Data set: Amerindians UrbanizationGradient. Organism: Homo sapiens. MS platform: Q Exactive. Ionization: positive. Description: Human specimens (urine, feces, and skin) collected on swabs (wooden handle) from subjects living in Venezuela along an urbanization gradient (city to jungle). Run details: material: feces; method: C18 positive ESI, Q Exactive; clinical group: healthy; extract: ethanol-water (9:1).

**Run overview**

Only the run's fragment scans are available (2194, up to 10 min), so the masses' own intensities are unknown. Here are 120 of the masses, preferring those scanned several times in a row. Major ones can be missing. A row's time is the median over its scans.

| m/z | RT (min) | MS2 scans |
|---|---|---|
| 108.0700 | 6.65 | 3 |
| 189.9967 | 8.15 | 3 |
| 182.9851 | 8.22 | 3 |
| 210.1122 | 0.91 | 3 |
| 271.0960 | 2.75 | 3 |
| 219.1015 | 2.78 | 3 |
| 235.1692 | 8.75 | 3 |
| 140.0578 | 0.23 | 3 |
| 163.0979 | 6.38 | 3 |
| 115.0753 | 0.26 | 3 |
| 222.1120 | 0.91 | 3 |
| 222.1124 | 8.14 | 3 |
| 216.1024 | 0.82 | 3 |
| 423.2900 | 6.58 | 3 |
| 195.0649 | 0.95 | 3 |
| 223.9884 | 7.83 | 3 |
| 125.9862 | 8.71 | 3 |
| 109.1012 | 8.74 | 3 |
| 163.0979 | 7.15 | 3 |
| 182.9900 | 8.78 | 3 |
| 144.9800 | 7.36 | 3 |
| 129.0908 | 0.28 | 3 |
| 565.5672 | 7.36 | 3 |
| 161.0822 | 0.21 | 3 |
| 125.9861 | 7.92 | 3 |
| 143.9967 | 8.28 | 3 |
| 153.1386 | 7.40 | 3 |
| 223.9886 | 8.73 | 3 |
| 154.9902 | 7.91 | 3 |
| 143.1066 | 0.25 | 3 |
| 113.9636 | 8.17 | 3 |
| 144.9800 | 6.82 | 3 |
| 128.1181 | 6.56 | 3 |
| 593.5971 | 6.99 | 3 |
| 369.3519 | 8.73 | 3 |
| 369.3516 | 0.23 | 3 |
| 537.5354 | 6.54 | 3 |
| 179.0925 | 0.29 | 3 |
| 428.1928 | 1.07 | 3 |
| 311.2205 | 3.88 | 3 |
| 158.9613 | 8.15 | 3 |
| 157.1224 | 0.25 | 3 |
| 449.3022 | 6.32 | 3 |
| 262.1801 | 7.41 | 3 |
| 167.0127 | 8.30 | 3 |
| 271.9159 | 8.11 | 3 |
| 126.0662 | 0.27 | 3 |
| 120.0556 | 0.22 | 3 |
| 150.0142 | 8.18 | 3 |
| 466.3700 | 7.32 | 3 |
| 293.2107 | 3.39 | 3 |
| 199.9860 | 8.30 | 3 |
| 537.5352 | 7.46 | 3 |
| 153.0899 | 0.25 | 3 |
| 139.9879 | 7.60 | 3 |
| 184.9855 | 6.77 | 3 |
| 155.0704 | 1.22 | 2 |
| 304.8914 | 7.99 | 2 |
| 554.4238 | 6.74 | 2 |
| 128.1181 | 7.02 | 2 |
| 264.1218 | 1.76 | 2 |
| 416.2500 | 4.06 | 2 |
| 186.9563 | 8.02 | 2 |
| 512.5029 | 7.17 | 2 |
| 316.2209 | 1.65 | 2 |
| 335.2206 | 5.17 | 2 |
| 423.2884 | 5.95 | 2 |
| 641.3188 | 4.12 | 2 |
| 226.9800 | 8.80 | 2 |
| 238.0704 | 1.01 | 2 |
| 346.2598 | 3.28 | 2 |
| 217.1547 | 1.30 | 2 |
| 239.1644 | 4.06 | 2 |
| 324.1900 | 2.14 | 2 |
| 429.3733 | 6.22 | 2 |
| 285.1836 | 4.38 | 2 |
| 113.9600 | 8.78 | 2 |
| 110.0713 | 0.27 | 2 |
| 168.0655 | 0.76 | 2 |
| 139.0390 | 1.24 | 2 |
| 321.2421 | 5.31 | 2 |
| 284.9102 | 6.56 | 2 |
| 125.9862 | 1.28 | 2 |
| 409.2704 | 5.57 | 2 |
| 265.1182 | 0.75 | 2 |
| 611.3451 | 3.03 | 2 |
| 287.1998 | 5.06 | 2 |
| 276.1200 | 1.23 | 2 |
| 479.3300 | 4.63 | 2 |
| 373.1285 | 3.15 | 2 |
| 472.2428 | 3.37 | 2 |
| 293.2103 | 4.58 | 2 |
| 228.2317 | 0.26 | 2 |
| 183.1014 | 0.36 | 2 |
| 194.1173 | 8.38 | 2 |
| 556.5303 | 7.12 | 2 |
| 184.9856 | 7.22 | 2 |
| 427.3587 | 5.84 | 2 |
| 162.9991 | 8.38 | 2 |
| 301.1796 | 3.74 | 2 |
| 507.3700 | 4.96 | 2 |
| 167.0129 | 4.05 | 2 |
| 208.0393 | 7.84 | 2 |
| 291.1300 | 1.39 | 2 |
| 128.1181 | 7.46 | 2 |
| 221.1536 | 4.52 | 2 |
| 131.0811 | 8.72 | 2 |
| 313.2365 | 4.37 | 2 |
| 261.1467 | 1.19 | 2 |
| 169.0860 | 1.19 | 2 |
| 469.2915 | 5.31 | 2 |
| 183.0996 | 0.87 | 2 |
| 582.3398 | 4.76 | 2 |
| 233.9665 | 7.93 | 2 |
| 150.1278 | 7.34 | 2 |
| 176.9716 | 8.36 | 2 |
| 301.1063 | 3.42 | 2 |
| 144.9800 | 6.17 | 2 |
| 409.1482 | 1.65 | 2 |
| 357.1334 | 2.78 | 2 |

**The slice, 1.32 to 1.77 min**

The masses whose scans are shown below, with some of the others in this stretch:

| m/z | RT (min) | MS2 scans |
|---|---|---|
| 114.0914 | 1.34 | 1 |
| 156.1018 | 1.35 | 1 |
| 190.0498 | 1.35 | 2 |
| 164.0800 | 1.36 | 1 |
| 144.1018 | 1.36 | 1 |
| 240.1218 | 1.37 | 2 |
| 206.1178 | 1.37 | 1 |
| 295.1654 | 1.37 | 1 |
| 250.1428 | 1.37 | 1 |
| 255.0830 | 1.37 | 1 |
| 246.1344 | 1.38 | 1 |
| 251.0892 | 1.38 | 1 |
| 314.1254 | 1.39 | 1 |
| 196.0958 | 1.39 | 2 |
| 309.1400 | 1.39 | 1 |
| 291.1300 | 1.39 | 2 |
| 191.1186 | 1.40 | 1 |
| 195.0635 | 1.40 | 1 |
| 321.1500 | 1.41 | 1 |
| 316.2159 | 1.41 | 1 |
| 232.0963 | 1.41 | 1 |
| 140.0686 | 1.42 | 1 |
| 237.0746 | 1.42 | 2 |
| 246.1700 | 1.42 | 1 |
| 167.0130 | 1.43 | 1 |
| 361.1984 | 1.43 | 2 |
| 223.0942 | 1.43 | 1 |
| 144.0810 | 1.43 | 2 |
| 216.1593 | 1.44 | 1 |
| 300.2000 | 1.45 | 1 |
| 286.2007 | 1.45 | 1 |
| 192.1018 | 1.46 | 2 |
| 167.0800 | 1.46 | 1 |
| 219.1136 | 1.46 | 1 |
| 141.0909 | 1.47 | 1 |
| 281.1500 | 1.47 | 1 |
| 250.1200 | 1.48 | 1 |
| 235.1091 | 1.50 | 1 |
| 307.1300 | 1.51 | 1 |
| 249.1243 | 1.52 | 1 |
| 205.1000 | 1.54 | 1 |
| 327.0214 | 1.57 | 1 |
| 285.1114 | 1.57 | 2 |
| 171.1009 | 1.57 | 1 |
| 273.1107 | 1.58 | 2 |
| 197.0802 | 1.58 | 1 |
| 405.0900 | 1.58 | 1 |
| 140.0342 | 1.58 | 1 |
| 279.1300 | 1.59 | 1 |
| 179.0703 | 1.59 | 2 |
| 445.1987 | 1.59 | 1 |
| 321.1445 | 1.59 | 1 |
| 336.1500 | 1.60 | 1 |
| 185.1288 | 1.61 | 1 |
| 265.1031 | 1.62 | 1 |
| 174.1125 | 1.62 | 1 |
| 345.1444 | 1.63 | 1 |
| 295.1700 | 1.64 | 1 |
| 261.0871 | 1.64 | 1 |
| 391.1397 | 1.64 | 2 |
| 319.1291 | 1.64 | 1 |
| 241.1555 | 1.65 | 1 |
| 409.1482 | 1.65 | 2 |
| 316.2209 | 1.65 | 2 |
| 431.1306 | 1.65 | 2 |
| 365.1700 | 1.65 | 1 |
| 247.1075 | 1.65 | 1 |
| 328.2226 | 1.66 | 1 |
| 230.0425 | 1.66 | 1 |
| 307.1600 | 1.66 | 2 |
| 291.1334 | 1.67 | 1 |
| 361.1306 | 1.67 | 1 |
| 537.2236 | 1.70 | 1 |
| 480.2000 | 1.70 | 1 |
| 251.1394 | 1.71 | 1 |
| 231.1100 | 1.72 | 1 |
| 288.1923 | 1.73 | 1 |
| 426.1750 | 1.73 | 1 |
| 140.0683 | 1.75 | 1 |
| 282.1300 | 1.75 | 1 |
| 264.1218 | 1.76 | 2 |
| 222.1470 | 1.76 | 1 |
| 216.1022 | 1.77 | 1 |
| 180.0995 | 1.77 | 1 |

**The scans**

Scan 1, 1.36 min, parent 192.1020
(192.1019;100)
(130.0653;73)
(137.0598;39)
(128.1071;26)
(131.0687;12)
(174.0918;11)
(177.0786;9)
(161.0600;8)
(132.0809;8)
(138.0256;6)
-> The ion is C11H14NO2+. Confidence 0.98.
Peaks:
- 192.1019 = C11H14NO2+ (precursor)
- 177.0786 = C10H11NO2+•
- 174.0918 = C11H12NO+ (H2O lost)
- 161.0600 = C10H9O2+ (CH5N lost)
- 137.0598 = C8H9O2+ (C3H5N lost)
- 132.0809 = C9H10N+ (C2H4O2 lost)
- 130.0653 = C9H8N+ (C2H6O2 lost)

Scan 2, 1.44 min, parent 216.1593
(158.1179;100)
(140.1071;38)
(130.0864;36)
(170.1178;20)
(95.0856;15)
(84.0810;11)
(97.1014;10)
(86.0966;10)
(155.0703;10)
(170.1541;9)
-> Ion C11H22NO3+, likely [M+H]+ of C11H21NO3; structure open. Confidence 0.95.
Candidates for C11H21NO3 [M+H]+, with the chance of each:
- 0.31 CCC(C)C(NC(C)CC(C)=O)C(=O)O
- 0.22 CC(=O)CC(C)NC(CC(C)C)C(=O)O
- 0.13 CC(=O)CC(C)NCCCCCC(=O)O
- 0.34 none of these
Peaks:
- 170.1541 = C10H20NO+ (CH2O2 lost)
- 170.1178 = C9H16NO2+ (C2H6O lost)
- 158.1179 = C8H16NO2+ (C3H6O lost)
- 140.1071 = C8H14NO+ (C3H8O2 lost)
- 130.0864 = C6H12NO2+ (C5H10O lost)
- 97.1014 = C7H13+ (C4H9NO3 lost)
- 95.0856 = C7H11+ (C4H11NO3 lost)
- 86.0966 = C5H12N+ (C6H10O3 lost)
- 84.0810 = C5H10N+ (C6H12O3 lost)

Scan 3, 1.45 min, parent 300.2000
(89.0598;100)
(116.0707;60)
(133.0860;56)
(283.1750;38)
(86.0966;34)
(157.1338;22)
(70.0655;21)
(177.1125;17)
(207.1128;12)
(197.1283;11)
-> The ion is C12H30NO7+. Confidence 1.00.
Peaks:
- 283.1750 = C12H27O7+ (NH3 lost)
- 133.0860 = C6H13O3+
- 89.0598 = C4H9O2+

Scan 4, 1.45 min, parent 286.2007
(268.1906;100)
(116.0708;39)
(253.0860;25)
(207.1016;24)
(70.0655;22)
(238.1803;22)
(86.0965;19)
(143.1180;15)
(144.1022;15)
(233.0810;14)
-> The ion is C15H28NO4+. Confidence 0.91.
Peaks:
- 268.1906 = C15H26NO3+ (H2O lost)
- 238.1803 = C14H24NO2+ (CH4O2 lost)
- 144.1022 = C7H14NO2+ (C8H14O2 lost)
- 116.0708 = C5H10NO2+ (C10H18O2 lost)
- 86.0965 = C5H12N+
- 70.0655 = C4H8N+

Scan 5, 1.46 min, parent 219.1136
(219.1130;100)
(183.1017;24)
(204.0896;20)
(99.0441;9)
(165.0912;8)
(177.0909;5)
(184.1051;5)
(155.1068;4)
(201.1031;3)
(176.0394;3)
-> Best ion formula, uncertain: C12H15N2O2+. A better scan would help confirm this. Confidence 0.65.
Peaks:
- 219.1130 = C12H15N2O2+ (precursor)
- 204.0896 = C11H12N2O2+•
- 201.1031 = C12H13N2O+ (H2O lost)
- 177.0909 = C11H13O2+ (CH2N2 lost)
- 165.0912 = C10H13O2+ (C2H2N2 lost)
- 99.0441 = C5H7O2+ (C7H8N2 lost)

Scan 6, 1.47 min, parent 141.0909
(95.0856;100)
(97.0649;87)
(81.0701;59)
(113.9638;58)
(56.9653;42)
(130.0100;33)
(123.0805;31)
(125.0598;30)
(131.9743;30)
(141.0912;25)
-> Ion C8H13O2+, likely [M+H]+ of C8H12O2; structure open. Confidence 0.73.
Peaks:
- 141.0912 = C8H13O2+ (precursor)
- 125.0598 = C7H9O2+ (CH4 lost)
- 123.0805 = C8H11O+ (H2O lost)
- 97.0649 = C6H9O+ (C2H4O lost)
- 95.0856 = C7H11+ (CH2O2 lost)
- 81.0701 = C6H9+ (C2H4O2 lost)

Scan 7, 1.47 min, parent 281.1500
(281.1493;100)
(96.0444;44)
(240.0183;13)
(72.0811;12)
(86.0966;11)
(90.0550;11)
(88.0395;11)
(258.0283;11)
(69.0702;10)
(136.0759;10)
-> Ion C14H21N2O4+, likely [M+H]+ of C14H20N2O4; structure open. Confidence 0.79.
Peaks:
- 281.1493 = C14H21N2O4+ (precursor)
- 136.0759 = C8H10NO+ (C6H11NO3 lost)
- 96.0444 = C5H6NO+ (C9H15NO3 lost)
- 90.0550 = C3H8NO2+ (C11H13NO2 lost)
- 88.0395 = C3H6NO2+ (C11H15NO2 lost)
- 86.0966 = C5H12N+ (C9H9NO4 lost)
- 72.0811 = C4H10N+
- 69.0702 = C5H9+

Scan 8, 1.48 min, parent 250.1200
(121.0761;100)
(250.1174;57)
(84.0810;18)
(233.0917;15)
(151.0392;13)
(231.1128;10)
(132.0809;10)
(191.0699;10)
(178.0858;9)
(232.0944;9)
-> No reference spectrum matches. Tentative formulas, best first: C12H16N3O3+ 0.76. If right, neutral C12H15N3O3, [M+H]+. Under C12H16N3O3+: peaks explained: 233.0917 C12H13N2O3+, 191.0699 C11H11O3+, 178.0858 C10H12NO2+, 151.0392 C8H7O3+, 132.0809 C9H10N+, 121.0761 C7H9N2+, 84.0810 C5H10N+.

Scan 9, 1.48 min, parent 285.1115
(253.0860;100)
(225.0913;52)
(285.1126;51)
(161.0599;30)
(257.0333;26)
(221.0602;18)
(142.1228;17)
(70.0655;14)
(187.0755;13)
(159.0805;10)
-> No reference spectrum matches. Tentative formulas, best first: C12H18ClN4O2+ 0.08. Mass differences fit CH4O to 253.0860, C2H4O2 to 225.0913. By mass alone: 70.0655 C4H8N+.

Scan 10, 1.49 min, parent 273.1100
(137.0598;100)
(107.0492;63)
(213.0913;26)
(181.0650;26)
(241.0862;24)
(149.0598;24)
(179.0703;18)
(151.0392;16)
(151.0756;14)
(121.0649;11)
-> The ion at 137.0598 would be the monomer if this is a proton-bound dimer. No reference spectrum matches. No confident formula.

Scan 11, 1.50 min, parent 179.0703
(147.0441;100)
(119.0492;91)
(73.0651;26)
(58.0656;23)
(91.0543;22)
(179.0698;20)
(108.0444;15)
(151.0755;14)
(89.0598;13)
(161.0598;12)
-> Tentatively Methyl 4-hydroxycinnamate, COC(=O)C=Cc1ccc(O)cc1 (C10H10O3, [M+H]+). Confidence 0.56.
Candidates for C10H10O3 [M+H]+, with the chance of each:
- 0.56 Methyl 4-hydroxycinnamate, COC(=O)C=Cc1ccc(O)cc1
- 0.09 Coniferyl aldehyde, COc1cc(C=CC=O)ccc1O
- 0.06 methyl (2E,4E)-5-(furan-3-yl)penta-2,4-dienoate, COC(=O)C=CC=Cc1ccoc1
- 0.29 none of these
Peaks:
- 179.0698 = C10H11O3+ (precursor)
- 161.0598 = C10H9O2+ (H2O lost)
- 151.0755 = C9H11O2+ (CO lost)
- 147.0441 = C9H7O2+ (CH4O lost)
- 119.0492 = C8H7O+ (C2H4O2 lost)
- 91.0543 = C7H7+ (C3H4O3 lost)

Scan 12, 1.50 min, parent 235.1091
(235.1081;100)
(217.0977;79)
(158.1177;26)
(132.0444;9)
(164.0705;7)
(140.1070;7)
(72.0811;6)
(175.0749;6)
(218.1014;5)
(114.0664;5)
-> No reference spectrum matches. No confident formula. Mass differences fit H2O to 217.0977. By mass alone: 72.0811 C4H10N+.

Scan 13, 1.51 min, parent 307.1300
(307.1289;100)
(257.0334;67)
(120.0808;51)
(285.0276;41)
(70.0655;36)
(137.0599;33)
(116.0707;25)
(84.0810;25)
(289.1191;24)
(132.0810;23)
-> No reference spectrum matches. No confident formula. Mass differences fit H2O to 289.1191. By mass alone: 132.0810 C9H10N+, 120.0808 C8H10N+, 116.0707 C5H10NO2+, 84.0810 C5H10N+, 70.0655 C4H8N+.

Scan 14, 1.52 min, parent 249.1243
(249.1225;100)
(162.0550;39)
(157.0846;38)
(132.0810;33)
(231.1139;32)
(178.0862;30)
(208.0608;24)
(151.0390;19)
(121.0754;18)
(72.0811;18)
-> Best ion formula, uncertain: C13H17N2O3+. A better scan would help confirm this. Confidence 0.80.
Peaks:
- 249.1225 = C13H17N2O3+ (precursor)
- 231.1139 = C13H15N2O2+ (H2O lost)
- 178.0862 = C10H12NO2+ (C3H5NO lost)
- 162.0550 = C9H8NO2+ (C4H9NO lost)
- 151.0390 = C8H7O3+ (C5H10N2 lost)
- 132.0810 = C9H10N+ (C4H7NO3 lost)
- 121.0754 = C7H9N2+ (C6H8O3 lost)
- 72.0811 = C4H10N+ (C9H7NO3 lost)

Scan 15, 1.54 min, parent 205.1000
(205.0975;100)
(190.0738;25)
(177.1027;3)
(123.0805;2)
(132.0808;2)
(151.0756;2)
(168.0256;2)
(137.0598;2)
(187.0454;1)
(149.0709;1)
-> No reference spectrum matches. No confident formula.

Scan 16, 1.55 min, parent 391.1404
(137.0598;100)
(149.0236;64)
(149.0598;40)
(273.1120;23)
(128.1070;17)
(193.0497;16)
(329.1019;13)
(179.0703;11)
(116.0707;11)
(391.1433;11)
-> Reads as calcium adduct ion (CaC14H27N2O8+). Confidence 0.50.

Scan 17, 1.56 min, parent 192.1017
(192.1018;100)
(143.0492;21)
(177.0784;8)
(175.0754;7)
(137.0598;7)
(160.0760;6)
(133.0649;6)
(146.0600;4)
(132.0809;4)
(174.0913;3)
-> The ion is C11H14NO2+. Confidence 0.94.
Peaks:
- 192.1018 = C11H14NO2+ (precursor)
- 177.0784 = C10H11NO2+•
- 175.0754 = C11H11O2+ (NH3 lost)
- 174.0913 = C11H12NO+ (H2O lost)
- 160.0760 = C10H10NO+ (CH4O lost)
- 146.0600 = C9H8NO+ (C2H6O lost)
- 143.0492 = C10H7O+
- 137.0598 = C8H9O2+ (C3H5N lost)
- 133.0649 = C9H9O+ (C2H5NO lost)
- 132.0809 = C9H10N+ (C2H4O2 lost)

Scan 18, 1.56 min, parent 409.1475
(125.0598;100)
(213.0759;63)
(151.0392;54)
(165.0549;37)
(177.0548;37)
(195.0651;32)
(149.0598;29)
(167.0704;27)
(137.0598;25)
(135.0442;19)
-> Ion C20H25O9+, likely [M+H]+ of C20H24O9; structure open. Confidence 0.85.
Candidates for C20H24O9 [M+H]+, with the chance of each:
- 0.08 COc1cc(C(=O)C(CO)Oc2ccc(C(O)C(O)CO)cc2OC)ccc1O (in silico)
- 0.03 COc1cc(C(O)C(CO)Oc2c(OC)cc(C(=O)CO)cc2OC)ccc1O
- 0.89 none of these
Peaks:
- 213.0759 = C10H13O5+ (C10H12O4 lost)
- 195.0651 = C10H11O4+
- 177.0548 = C10H9O3+
- 167.0704 = C9H11O3+
- 165.0549 = C9H9O3+
- 151.0392 = C8H7O3+
- 149.0598 = C9H9O2+
- 137.0598 = C8H9O2+
- 135.0442 = C8H7O2+
- 125.0598 = C7H9O2+

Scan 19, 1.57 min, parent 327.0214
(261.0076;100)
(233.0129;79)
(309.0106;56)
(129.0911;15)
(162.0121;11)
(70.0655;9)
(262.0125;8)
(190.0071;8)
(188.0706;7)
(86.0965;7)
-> Tentatively Hirudonucleodisulfide b, CSc1c(C(O)CO)sc2nc3[nH]c(=O)[nH]c(=O)c3nc12 (C11H10N4O4S2, [M+H]+). Confidence 0.66.
Candidates for C11H10N4O4S2 [M+H]+, with the chance of each:
- 0.66 Hirudonucleodisulfide b, CSc1c(C(O)CO)sc2nc3[nH]c(=O)[nH]c(=O)c3nc12
- 0.34 none of these
Peaks:
- 309.0106 = C11H9N4O3S2+ (H2O lost)
- 233.0129 = C9H5N4O2S+ (C2H6O2S lost)
- 162.0121 = C7H4N3S+ (C4H7NO4S lost)

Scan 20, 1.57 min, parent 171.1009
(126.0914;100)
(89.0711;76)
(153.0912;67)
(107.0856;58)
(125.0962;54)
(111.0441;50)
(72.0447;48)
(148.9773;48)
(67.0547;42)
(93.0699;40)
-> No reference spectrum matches. No confident formula. Mass differences fit H2O to 153.0912, CH2O2 to 125.0962, CH2O2 + H2O to 107.0856. By mass alone: 107.0856 C8H11+, 93.0699 C7H9+, 67.0547 C5H7+.

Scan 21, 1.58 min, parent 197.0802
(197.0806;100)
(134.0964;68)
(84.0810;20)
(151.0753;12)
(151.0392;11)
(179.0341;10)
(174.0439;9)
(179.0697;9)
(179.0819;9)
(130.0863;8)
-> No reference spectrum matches. No confident formula. Mass differences fit H2O to 179.0697, CH2O2 to 151.0753, C2H6O to 151.0392. By mass alone: 134.0964 C9H12N+.

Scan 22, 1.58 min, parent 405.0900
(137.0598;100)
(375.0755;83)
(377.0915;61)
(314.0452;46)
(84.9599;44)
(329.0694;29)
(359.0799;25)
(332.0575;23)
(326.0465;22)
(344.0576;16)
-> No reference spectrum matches. No confident formula.

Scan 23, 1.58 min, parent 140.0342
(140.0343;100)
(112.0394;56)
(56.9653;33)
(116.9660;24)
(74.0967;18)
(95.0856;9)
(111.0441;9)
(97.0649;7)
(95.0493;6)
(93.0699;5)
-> Best ion formula, uncertain: C6H6NO3+. This spectrum alone may not be enough to confirm it.

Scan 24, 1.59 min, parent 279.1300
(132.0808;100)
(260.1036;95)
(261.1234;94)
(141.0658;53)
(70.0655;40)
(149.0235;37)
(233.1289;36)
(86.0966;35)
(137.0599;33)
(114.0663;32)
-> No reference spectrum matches. No confident formula. By mass alone: 141.0658 C6H9N2O2+, 86.0966 C5H12N+, 70.0655 C4H8N+.

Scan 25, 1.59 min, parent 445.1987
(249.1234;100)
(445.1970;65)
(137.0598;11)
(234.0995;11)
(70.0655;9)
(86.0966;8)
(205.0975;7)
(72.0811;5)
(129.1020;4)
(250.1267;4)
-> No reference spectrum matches. No confident formula. By mass alone: 86.0966 C5H12N+, 72.0811 C4H10N+, 70.0655 C4H8N+.

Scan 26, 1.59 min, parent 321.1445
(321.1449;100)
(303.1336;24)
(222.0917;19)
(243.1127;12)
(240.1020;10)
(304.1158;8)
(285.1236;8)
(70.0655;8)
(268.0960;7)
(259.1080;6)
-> Ion C16H21N2O5+, likely [M+H]+ of C16H20N2O5; structure open. Confidence 0.70.
Peaks:
- 321.1449 = C16H21N2O5+ (precursor)
- 303.1336 = C16H19N2O4+ (H2O lost)
- 285.1236 = C16H17N2O3+ (2 H2O lost)
- 268.0960 = C16H14NO3+ (2 H2O + NH3 lost)
- 259.1080 = C14H15N2O3+ (C2H6O2 lost)
- 243.1127 = C14H15N2O2+ (C2H6O3 lost)
- 240.1020 = C15H14NO2+
- 222.0917 = C15H12NO+
- 70.0655 = C4H8N+

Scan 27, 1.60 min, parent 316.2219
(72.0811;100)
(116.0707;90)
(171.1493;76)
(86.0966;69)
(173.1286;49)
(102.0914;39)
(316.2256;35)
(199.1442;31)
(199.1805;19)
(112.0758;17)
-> Best ion formula, uncertain: C15H30N3O4+. A better scan would help confirm this. Confidence 0.72.
Peaks:
- 316.2256 = C15H30N3O4+ (precursor)
- 199.1805 = C11H23N2O+ (C4H7NO3 lost)
- 199.1442 = C10H19N2O2+ (C5H11NO2 lost)
- 173.1286 = C8H17N2O2+ (C7H13NO2 lost)
- 171.1493 = C9H19N2O+ (C6H11NO3 lost)
- 116.0707 = C5H10NO2+
- 112.0758 = C6H10NO+
- 102.0914 = C5H12NO+
- 86.0966 = C5H12N+
- 72.0811 = C4H10N+

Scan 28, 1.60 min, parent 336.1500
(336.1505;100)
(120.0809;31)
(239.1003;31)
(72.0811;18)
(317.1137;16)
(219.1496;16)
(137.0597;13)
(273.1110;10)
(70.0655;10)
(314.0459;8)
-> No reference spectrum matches. Tentative formulas, best first: C17H20F2N3O2+ 0.08. By mass alone: 120.0809 C8H10N+, 72.0811 C4H10N+, 70.0655 C4H8N+.

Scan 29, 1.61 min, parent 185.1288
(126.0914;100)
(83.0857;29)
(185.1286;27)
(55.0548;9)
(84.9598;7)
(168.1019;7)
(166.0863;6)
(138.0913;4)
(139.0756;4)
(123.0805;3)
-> Ion C9H17N2O2+, likely [M+H]+ of C9H16N2O2; structure open. Confidence 0.75.
Peaks:
- 185.1286 = C9H17N2O2+ (precursor)
- 168.1019 = C9H14NO2+ (NH3 lost)
- 126.0914 = C7H12NO+ (C2H5NO lost)
- 83.0857 = C6H11+ (C3H6N2O2 lost)
- 55.0548 = C4H7+ (C5H10N2O2 lost)

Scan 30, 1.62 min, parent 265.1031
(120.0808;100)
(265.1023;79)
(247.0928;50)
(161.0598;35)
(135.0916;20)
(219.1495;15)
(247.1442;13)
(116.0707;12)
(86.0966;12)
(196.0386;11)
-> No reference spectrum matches. No confident formula. Mass differences fit H2O to 247.0928. By mass alone: 116.0707 C5H10NO2+.

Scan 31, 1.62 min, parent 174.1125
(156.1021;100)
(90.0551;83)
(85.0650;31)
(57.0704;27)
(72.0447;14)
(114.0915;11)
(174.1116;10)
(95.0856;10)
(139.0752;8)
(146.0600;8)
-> The ion is C8H16NO3+. Confidence 1.00.
Peaks:
- 174.1116 = C8H16NO3+ (precursor)
- 156.1021 = C8H14NO2+ (H2O lost)
- 139.0752 = C8H11O2+ (H2O + NH3 lost)
- 114.0915 = C6H12NO+ (C2H4O2 lost)
- 95.0856 = C7H11+ (CH5NO3 lost)
- 90.0551 = C3H8NO2+ (C5H8O lost)
- 85.0650 = C5H9O+ (C3H7NO2 lost)
- 72.0447 = C3H6NO+ (C5H10O2 lost)
- 57.0704 = C4H9+ (C4H7NO3 lost)

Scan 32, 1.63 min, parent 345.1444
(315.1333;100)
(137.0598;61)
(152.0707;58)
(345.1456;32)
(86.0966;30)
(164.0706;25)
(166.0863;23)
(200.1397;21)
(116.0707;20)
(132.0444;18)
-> Best ion formula, uncertain: C18H21N2O5+. Confidence 0.70.
Peaks:
- 345.1456 = C18H21N2O5+ (precursor)
- 315.1333 = C17H19N2O4+ (CH2O lost)
- 166.0863 = C9H12NO2+ (C9H9NO3 lost)
- 164.0706 = C9H10NO2+ (C9H11NO3 lost)
- 152.0707 = C8H10NO2+ (C10H11NO3 lost)
- 137.0598 = C8H9O2+
- 132.0444 = C8H6NO+
- 116.0707 = C5H10NO2+
- 86.0966 = C5H12N+

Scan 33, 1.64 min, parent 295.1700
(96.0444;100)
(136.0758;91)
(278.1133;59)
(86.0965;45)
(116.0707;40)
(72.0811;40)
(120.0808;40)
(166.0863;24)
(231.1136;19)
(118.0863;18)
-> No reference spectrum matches. No confident formula. By mass alone: 120.0808 C8H10N+, 118.0863 C5H12NO2+, 116.0707 C5H10NO2+, 86.0965 C5H12N+, 72.0811 C4H10N+.

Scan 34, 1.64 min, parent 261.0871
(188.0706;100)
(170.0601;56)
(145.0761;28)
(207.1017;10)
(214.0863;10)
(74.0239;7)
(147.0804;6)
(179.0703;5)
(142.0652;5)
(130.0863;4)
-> [M+H]+ of C13H12N2O4, probably O=C(O)C1Cc2c([nH]c3ccccc23)C(C(=O)O)N1. Confidence 0.71.
Candidates for C13H12N2O4 [M+H]+, with the chance of each:
- 0.71 O=C(O)C1Cc2c([nH]c3ccccc23)C(C(=O)O)N1
- 0.29 none of these
Peaks:
- 188.0706 = C11H10NO2+ (C2H3NO2 lost)
- 179.0703 = C10H11O3+ (C3H2N2O lost)
- 170.0601 = C11H8NO+ (C2H5NO3 lost)
- 145.0761 = C9H9N2+ (C4H4O4 lost)
- 142.0652 = C10H8N+ (C3H5NO4 lost)
- 74.0239 = C2H4NO2+ (C11H9NO2 lost)

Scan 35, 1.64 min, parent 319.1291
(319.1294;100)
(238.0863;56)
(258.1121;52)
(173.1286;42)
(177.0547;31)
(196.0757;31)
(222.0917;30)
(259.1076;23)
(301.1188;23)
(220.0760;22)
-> The ion is C16H19N2O5+. A better scan would help confirm this. Confidence 0.95.
Peaks:
- 319.1294 = C16H19N2O5+ (precursor)
- 301.1188 = C16H17N2O4+ (H2O lost)
- 259.1076 = C14H15N2O3+ (C2H4O2 lost)
- 258.1121 = C15H16NO3+ (CH3NO2 lost)
- 238.0863 = C15H12NO2+
- 222.0917 = C15H12NO+
- 220.0760 = C15H10NO+
- 196.0757 = C13H10NO+ (C3H9NO4 lost)
- 177.0547 = C10H9O3+ (C6H10N2O2 lost)

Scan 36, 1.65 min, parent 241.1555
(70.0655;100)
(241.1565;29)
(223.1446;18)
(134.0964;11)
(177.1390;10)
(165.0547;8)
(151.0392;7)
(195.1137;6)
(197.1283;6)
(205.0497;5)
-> Best ion formula, uncertain: C12H21N2O3+. Confidence 0.72.
Peaks:
- 241.1565 = C12H21N2O3+ (precursor)
- 223.1446 = C12H19N2O2+ (H2O lost)
- 197.1283 = C10H17N2O2+ (C2H4O lost)
- 195.1137 = C10H15N2O2+ (C2H6O lost)
- 177.1390 = C11H17N2+ (CH2O2 + H2O lost)
- 134.0964 = C9H12N+ (C3H9NO3 lost)
- 70.0655 = C4H8N+ (C8H13NO3 lost)

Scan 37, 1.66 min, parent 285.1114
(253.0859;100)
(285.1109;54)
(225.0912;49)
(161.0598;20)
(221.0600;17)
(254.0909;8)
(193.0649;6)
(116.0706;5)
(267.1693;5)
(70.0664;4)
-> The ion is C17H17O4+. Confidence 1.00.
Peaks:
- 285.1109 = C17H17O4+ (precursor)
- 253.0859 = C16H13O3+ (CH4O lost)
- 225.0912 = C15H13O2+ (C2H4O2 lost)
- 221.0600 = C15H9O2+
- 193.0649 = C14H9O+ (C3H8O3 lost)
- 161.0598 = C10H9O2+ (C7H8O2 lost)

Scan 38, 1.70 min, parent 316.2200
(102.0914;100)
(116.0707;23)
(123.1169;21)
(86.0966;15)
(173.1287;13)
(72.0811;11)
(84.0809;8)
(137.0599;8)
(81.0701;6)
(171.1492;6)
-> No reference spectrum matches. No confident formula. By mass alone: 116.0707 C5H10NO2+, 86.0966 C5H12N+, 84.0809 C5H10N+, 81.0701 C6H9+, 72.0811 C4H10N+.

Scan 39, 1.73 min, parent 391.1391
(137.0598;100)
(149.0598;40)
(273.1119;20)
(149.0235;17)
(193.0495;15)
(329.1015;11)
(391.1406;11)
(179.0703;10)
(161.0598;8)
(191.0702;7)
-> The ion is C20H23O8+. Confidence 1.00.
Peaks:
- 391.1406 = C20H23O8+ (precursor)
- 329.1015 = C18H17O6+ (C2H6O2 lost)
- 273.1119 = C16H17O4+ (C4H6O4 lost)
- 193.0495 = C10H9O4+ (C10H14O4 lost)
- 191.0702 = C11H11O3+
- 179.0703 = C10H11O3+
- 161.0598 = C10H9O2+
- 149.0598 = C9H9O2+
- 149.0235 = C8H5O3+
- 137.0598 = C8H9O2+

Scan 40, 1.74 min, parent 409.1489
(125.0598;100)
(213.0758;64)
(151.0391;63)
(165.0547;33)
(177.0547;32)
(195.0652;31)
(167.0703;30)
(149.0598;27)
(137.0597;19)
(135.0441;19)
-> Ion C20H25O9+, likely [M+H]+ of C20H24O9; structure open. Confidence 0.86.
Candidates for C20H24O9 [M+H]+, with the chance of each:
- 0.08 COc1cc(C(=O)C(CO)Oc2ccc(C(O)C(O)CO)cc2OC)ccc1O (in silico)
- 0.03 COc1cc(C(O)C(CO)Oc2c(OC)cc(C(=O)CO)cc2OC)ccc1O
- 0.89 none of these
Peaks:
- 213.0758 = C10H13O5+ (C10H12O4 lost)
- 195.0652 = C10H11O4+
- 177.0547 = C10H9O3+
- 167.0703 = C9H11O3+
- 165.0547 = C9H9O3+
- 151.0391 = C8H7O3+
- 149.0598 = C9H9O2+
- 137.0597 = C8H9O2+
- 135.0441 = C8H7O2+
- 125.0598 = C7H9O2+

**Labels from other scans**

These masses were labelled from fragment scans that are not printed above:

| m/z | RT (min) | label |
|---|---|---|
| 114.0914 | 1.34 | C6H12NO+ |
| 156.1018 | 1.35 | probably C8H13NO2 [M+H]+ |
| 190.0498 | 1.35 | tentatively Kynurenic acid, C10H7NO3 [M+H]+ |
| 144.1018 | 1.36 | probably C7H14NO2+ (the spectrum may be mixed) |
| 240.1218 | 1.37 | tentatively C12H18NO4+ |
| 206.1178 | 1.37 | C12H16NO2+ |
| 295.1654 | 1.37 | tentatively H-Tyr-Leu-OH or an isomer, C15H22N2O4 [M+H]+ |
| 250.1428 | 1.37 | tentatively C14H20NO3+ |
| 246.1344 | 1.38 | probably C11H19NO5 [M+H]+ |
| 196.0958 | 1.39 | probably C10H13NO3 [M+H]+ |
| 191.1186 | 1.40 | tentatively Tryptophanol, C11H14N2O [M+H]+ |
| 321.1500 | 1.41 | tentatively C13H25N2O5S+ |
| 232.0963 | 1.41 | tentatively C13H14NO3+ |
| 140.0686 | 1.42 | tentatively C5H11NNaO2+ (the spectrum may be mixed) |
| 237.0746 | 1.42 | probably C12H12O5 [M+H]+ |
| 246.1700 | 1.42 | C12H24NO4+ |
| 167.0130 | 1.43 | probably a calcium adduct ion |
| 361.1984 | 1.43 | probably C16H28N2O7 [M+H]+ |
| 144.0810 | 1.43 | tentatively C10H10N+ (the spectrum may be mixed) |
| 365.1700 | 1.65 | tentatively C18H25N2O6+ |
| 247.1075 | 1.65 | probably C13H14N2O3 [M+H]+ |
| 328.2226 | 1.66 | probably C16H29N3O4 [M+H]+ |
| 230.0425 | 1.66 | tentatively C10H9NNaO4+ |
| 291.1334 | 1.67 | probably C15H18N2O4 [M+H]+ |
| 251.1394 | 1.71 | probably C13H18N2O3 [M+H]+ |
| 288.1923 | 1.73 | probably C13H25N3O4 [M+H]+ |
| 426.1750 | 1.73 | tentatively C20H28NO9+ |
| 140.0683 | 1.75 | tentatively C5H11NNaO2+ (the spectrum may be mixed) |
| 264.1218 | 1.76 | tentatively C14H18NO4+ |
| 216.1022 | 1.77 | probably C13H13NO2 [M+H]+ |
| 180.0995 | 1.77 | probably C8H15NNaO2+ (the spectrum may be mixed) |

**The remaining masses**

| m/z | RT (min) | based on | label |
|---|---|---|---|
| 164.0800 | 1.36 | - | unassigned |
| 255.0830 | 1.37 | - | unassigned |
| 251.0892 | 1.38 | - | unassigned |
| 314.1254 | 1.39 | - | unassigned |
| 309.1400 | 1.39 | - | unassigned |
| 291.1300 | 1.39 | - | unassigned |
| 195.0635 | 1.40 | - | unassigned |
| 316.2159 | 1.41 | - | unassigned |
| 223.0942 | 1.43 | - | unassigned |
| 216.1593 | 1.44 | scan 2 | probably C11H21NO3 [M+H]+ |
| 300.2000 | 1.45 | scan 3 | C12H30NO7+ |
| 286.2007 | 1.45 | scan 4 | C15H28NO4+ |
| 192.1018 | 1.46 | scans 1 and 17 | C11H14NO2+ |
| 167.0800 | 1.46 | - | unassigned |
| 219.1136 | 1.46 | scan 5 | tentatively C12H15N2O2+ |
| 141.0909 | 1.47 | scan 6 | probably C8H12O2 [M+H]+ |
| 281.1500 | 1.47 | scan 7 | probably C14H20N2O4 [M+H]+ |
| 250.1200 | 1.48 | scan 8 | unassigned |
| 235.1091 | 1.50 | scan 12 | unassigned |
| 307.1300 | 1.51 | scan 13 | unassigned |
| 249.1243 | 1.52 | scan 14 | tentatively C13H17N2O3+ |
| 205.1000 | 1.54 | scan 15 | unassigned |
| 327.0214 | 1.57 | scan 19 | tentatively Hirudonucleodisulfide b, C11H10N4O4S2 [M+H]+ |
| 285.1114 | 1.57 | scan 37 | C17H17O4+ |
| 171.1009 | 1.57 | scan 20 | unassigned |
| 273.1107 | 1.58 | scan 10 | unassigned |
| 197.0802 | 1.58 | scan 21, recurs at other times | unassigned (perhaps background, or a peak's tail) |
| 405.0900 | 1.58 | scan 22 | unassigned |
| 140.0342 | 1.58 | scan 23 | tentatively C6H6NO3+ |
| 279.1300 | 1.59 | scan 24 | unassigned |
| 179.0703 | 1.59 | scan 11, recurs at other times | tentatively Methyl 4-hydroxycinnamate, C10H10O3 [M+H]+ (perhaps background, or a peak's tail) |
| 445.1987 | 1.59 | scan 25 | unassigned |
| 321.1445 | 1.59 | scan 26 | probably C16H20N2O5 [M+H]+ |
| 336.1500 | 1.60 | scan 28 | unassigned |
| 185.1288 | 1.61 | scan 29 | probably C9H16N2O2 [M+H]+ |
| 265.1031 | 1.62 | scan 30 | unassigned |
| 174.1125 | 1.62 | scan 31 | C8H16NO3+ |
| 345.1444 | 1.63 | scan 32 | tentatively C18H21N2O5+ |
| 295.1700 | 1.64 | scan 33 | unassigned |
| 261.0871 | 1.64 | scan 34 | likely O=C(O)C1Cc2c([nH]c3ccccc23)C(C(=O)O)N1, C13H12N2O4 [M+H]+ |
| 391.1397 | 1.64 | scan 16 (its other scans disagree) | probably a calcium adduct ion |
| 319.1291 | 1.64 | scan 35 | probably C16H19N2O5+ |
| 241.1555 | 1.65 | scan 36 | tentatively C12H21N2O3+ |
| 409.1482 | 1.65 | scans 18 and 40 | probably C20H24O9 [M+H]+ |
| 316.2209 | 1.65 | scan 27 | tentatively C15H30N3O4+ |
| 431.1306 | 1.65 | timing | probably [M+Na]+ of the molecule that gives 409.1482 (C20H24O9) |
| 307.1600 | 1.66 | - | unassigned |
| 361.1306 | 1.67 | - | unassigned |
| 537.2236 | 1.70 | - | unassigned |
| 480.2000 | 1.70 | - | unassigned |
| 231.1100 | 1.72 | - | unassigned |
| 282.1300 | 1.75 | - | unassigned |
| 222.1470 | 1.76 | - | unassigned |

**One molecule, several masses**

- At 1.65 min, 2 masses probably come from one molecule, C20H24O9: 409.1482 [M+H]+ and 431.1306 [M+Na]+.